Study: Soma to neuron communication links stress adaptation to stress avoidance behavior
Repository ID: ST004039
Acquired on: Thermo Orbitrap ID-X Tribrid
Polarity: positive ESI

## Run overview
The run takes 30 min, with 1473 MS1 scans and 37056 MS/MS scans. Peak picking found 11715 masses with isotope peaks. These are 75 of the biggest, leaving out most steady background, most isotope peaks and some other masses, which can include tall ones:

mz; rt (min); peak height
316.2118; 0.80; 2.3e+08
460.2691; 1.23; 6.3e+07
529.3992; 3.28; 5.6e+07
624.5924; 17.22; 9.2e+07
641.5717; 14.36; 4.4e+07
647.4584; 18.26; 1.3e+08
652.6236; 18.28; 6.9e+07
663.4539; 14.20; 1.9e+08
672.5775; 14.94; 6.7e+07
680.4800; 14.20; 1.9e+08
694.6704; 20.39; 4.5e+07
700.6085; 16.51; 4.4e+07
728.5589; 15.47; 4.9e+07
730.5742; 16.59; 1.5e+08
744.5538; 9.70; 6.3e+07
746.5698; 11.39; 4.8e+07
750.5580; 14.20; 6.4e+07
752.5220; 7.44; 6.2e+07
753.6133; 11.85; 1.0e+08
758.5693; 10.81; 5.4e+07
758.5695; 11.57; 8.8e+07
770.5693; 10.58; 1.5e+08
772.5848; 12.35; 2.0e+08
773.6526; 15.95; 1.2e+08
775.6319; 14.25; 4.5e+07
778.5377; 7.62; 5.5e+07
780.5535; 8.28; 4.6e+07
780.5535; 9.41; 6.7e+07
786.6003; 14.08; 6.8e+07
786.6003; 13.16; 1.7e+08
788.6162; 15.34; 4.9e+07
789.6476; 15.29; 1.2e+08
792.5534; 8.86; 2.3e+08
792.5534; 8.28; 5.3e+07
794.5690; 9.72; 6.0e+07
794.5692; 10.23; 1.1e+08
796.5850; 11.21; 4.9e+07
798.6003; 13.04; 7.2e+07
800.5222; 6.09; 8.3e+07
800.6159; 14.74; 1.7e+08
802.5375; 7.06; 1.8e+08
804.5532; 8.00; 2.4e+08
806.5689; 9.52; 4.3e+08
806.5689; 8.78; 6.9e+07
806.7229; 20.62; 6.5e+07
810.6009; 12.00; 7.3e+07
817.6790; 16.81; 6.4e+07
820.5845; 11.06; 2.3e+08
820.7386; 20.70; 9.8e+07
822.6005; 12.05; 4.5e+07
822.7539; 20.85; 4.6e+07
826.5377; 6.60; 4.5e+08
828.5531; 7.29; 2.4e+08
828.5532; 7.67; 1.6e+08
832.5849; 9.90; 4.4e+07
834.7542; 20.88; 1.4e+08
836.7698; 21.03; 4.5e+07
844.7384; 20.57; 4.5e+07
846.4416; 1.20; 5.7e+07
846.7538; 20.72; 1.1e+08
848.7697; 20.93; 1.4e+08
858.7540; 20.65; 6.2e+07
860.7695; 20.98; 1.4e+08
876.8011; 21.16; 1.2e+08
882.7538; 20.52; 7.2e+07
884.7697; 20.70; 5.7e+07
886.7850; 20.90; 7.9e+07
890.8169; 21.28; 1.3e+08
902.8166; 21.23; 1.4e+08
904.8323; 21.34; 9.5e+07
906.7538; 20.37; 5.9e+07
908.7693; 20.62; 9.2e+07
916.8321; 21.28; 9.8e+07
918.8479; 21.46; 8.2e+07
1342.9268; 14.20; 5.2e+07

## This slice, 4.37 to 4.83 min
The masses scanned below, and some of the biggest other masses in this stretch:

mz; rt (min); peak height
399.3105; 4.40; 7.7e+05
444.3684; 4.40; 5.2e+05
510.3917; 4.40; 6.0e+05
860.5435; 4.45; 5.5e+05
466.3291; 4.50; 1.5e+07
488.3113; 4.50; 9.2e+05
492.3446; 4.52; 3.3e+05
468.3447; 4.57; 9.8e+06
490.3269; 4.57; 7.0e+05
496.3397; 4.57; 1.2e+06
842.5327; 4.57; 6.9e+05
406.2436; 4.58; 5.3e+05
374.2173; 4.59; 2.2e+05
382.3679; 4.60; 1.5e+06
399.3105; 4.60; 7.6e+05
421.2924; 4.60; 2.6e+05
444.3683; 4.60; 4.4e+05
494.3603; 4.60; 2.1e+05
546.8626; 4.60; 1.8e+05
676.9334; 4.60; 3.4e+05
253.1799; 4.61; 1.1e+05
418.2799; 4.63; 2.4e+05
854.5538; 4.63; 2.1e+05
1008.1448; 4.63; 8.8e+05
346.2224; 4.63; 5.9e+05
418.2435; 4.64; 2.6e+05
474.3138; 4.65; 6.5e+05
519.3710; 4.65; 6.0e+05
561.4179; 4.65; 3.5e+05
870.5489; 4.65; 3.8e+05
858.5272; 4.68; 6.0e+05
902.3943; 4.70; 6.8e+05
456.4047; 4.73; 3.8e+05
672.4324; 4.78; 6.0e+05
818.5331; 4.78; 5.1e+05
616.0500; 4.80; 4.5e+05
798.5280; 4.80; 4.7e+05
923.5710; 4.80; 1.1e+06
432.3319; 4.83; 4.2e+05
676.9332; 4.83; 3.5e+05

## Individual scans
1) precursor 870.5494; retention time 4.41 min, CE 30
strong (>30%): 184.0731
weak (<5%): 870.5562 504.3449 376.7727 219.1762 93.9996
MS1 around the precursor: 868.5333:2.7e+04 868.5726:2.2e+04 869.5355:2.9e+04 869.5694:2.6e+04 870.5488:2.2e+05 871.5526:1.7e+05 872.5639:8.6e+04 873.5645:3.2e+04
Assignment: Ion formula probably C46H81NO12P+.
Peak assignments:
- 184.0731 C5H15NO4P+
- 870.5562 C46H81NO12P+ (precursor)

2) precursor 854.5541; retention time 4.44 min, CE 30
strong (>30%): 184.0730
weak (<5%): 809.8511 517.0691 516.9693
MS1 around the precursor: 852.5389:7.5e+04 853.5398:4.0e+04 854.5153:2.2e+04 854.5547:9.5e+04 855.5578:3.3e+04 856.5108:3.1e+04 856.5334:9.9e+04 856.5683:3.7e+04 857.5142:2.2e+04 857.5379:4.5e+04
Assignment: Ion C46H81NO11P+, likely [M+H]+ of C46H80NO11P; structure open.
Peak assignments:
- 184.0730 C5H15NO4P+
Structure candidates for C46H80NO11P [M+H]+, most likely first:
- PC(18:4(6Z,9Z,12Z,15Z)/PGF1alpha), CCC=CCC=CCC=CCC=CCCCCC(=O)OCC(COP(=O)([O-])OCC[N+](C)(C)C)OC(=O)CCCCCCC1C(O)CC(O)C1C=CC(O)CCCCC: 9%
- CCC=CCC(O)C=CC1C2CC(OO2)C1CC=CCCCC(=O)OC(COC(=O)CCCCCCCC=CCCCCCCCC)COP(=O)([O-])OCC[N+](C)(C)C: 4%
- none of these: 87%

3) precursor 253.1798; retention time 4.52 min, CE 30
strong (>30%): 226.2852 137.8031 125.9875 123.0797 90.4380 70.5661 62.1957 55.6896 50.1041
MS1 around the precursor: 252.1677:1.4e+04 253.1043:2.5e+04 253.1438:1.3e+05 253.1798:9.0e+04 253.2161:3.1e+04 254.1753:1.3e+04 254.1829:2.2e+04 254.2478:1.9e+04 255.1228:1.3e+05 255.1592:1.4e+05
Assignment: Ion formula probably C15H25O3+. Much of the strong signal is not assigned to this ion. The spectrum may be mixed.

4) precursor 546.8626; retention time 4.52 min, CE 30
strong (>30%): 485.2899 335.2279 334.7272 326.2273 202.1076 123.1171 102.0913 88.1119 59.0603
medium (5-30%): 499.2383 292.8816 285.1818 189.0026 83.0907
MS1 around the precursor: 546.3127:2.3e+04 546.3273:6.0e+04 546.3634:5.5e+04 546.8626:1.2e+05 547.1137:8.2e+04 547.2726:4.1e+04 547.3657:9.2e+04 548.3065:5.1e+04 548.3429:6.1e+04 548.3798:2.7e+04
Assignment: Small ions: 102.0913 C5H12NO+, 88.1119 C5H14N+, 59.0603 C2H7N2+. The spectrum may be mixed.

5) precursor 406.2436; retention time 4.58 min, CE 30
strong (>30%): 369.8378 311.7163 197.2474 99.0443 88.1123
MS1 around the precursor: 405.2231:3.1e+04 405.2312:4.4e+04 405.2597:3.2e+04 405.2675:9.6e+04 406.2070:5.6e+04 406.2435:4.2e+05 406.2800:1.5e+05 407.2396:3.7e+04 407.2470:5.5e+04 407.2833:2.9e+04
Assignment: Ion formula probably C19H36NO8+. This scan alone may not settle the call. Much of the strong signal is not assigned to this ion.

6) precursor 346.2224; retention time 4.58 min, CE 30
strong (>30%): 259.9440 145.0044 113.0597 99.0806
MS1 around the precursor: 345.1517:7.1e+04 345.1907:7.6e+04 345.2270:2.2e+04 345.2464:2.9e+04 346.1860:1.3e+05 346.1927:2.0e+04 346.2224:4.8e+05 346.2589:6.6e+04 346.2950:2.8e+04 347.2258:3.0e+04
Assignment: Ion formula probably C17H32NO6+. This scan alone may not settle the call.
Peak assignments:
- 99.0806 C6H11O+
- 113.0597 C6H9O2+

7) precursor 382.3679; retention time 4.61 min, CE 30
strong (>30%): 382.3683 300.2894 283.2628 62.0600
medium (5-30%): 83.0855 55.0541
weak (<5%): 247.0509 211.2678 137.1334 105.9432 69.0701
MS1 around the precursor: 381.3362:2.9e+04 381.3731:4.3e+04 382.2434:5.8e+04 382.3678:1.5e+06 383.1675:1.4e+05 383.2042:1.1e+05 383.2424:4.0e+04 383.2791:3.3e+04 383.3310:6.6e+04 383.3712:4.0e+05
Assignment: Fragments are those of a N-acylethanolamine. Mass fits NAE 22:1, C24H47NO2, as [M+H]+.
Peak assignments:
- 55.0541 C4H7+
- 62.0600 C2H8NO+
- 69.0701 C5H9+
- 83.0855 C6H11+
- 283.2628 C18H35O2+ loss of C6H13N
- 300.2894 C18H38NO2+ loss of C6H10
- 382.3683 C24H48NO2+ (precursor)

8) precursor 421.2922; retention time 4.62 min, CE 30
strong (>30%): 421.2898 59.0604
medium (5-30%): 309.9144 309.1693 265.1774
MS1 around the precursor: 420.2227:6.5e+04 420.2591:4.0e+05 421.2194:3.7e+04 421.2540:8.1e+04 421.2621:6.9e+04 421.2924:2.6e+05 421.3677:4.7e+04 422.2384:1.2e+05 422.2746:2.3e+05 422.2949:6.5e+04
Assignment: Ion formula probably C23H42NaO5+. Another ion of the same compound would help confirm this. The spectrum may be mixed.

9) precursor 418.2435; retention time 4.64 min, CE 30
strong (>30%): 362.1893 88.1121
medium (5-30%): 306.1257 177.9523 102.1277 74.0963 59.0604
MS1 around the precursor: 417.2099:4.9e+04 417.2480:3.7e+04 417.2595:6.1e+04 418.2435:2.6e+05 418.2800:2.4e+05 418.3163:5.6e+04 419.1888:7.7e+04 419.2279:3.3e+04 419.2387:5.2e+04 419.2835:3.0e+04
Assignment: Small ions: 102.1277 C6H16N+, 88.1121 C5H14N+, 74.0963 C4H12N+, 59.0604 C2H7N2+. The spectrum may be mixed.

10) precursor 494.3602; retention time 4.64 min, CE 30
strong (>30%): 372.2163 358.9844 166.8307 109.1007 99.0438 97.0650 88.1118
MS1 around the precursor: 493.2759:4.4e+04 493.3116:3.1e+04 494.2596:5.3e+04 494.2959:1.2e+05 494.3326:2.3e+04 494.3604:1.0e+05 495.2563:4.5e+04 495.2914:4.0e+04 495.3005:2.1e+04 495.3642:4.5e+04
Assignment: A weak lead: CAR 20:0, C27H53NO4, [M+K]+. Another ion of the same compound would help confirm this. The spectrum may be mixed.
Peak assignments:
- 88.1118 C5H14N+
- 97.0650 C6H9O+
- 99.0438 C5H7O2+
- 109.1007 C8H13+

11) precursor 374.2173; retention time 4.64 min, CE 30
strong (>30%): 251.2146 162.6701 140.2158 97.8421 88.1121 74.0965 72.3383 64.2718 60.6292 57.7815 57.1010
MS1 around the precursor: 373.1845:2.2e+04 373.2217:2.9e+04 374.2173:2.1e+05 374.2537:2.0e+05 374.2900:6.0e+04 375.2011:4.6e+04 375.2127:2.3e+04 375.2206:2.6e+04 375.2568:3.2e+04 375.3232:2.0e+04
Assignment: Ion formula probably C18H32NO7+. This scan alone may not settle the call. Much of the strong signal is not assigned to this ion. The spectrum may be mixed.

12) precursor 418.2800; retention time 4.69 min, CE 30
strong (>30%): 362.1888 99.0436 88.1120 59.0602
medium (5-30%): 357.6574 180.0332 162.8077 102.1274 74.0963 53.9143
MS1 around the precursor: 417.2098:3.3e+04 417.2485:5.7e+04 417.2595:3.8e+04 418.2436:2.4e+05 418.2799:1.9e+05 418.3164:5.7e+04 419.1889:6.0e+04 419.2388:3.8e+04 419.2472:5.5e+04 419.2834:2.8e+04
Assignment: Ion formula probably C21H40NO7+. This scan alone may not settle the call. Much of the strong signal is not assigned to this ion. The spectrum may be mixed.

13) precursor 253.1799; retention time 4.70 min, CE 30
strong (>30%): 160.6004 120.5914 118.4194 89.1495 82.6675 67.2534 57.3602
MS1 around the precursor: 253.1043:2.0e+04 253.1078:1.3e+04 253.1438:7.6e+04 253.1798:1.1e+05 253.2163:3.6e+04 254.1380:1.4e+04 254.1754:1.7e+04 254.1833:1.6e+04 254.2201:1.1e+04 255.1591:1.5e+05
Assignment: Composition C15H25O3+; not identified further. This scan alone may not settle the call. Much of the strong signal is not assigned to this ion. The spectrum may be mixed.

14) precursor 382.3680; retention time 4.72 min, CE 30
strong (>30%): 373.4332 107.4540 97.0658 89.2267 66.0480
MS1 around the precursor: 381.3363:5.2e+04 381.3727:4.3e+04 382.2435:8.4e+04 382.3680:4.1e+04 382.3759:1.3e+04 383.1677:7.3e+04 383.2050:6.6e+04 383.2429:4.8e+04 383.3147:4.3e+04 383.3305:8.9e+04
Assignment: Composition C24H48NO2+; not identified further. This scan alone may not settle the call. Much of the strong signal is not assigned to this ion. The spectrum may be mixed.

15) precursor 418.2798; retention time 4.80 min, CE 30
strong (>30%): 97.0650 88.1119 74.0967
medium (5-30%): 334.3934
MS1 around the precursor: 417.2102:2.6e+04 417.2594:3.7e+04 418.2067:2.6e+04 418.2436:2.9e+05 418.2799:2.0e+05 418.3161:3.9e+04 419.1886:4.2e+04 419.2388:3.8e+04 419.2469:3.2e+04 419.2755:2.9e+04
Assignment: Ion formula probably C21H40NO7+. This scan alone may not settle the call. The spectrum may be mixed.
Peak assignments:
- 74.0967 C4H12N+
- 88.1119 C5H14N+
- 97.0650 C6H9O+

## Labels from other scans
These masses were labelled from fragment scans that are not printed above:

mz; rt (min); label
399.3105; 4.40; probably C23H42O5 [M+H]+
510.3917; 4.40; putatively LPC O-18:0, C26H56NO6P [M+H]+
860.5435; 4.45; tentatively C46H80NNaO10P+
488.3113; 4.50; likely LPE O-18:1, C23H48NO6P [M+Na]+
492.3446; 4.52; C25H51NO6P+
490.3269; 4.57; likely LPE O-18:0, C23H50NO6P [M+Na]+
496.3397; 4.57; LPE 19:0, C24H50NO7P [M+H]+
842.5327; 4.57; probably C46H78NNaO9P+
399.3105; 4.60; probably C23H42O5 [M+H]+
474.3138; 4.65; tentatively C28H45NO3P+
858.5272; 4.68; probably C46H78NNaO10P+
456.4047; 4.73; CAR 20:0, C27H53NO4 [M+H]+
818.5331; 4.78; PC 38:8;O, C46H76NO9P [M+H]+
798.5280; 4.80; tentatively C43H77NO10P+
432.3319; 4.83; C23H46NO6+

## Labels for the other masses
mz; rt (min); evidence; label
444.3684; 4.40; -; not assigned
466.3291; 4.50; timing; probably [M+H]+ of the molecule that gives 488.3113 (likely LPE O-18:1)
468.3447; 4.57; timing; probably [M+H]+ of the molecule that gives 490.3269 (likely LPE O-18:0)
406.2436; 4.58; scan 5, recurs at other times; tentatively C19H36NO8+ (the spectrum may be mixed) (perhaps background, or a peak's tail)
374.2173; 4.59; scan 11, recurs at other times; tentatively C18H32NO7+ (the spectrum may be mixed) (perhaps background, or a peak's tail)
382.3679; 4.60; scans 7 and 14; NAE 22:1, C24H47NO2 [M+H]+
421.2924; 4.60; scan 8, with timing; probably [M+Na]+ of the molecule that gives 399.3105 (C23H42O5)
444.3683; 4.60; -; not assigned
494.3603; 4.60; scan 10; tentatively CAR 20:0, C27H53NO4 [M+K]+ (the spectrum may be mixed)
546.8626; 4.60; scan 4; not assigned
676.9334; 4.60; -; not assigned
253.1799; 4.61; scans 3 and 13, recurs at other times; tentatively C15H25O3+ (the spectrum may be mixed) (perhaps background, or a peak's tail)
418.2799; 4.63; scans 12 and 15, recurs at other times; tentatively C21H40NO7+ (the spectrum may be mixed) (perhaps background, or a peak's tail)
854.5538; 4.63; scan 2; probably C46H80NO11P [M+H]+
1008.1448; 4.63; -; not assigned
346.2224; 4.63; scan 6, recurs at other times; tentatively C17H32NO6+ (perhaps background, or a peak's tail)
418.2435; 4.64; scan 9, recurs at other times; not assigned (perhaps background, or a peak's tail)
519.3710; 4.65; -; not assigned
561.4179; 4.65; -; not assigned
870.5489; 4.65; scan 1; tentatively C46H81NO12P+
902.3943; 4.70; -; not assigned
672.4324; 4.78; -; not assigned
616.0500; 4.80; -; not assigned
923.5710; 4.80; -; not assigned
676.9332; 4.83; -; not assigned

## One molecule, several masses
- At 4.50 min, 2 masses probably come from one molecule, likely LPE O-18:1 (C23H48NO6P): 488.3113 [M+Na]+ and 466.3291 [M+H]+.
- At 4.57 min, 2 masses probably come from one molecule, likely LPE O-18:0 (C23H50NO6P): 490.3269 [M+Na]+ and 468.3447 [M+H]+.
- At 4.60 min, 2 masses probably come from one molecule, C23H42O5: 399.3105 [M+H]+ and 421.2924 [M+Na]+.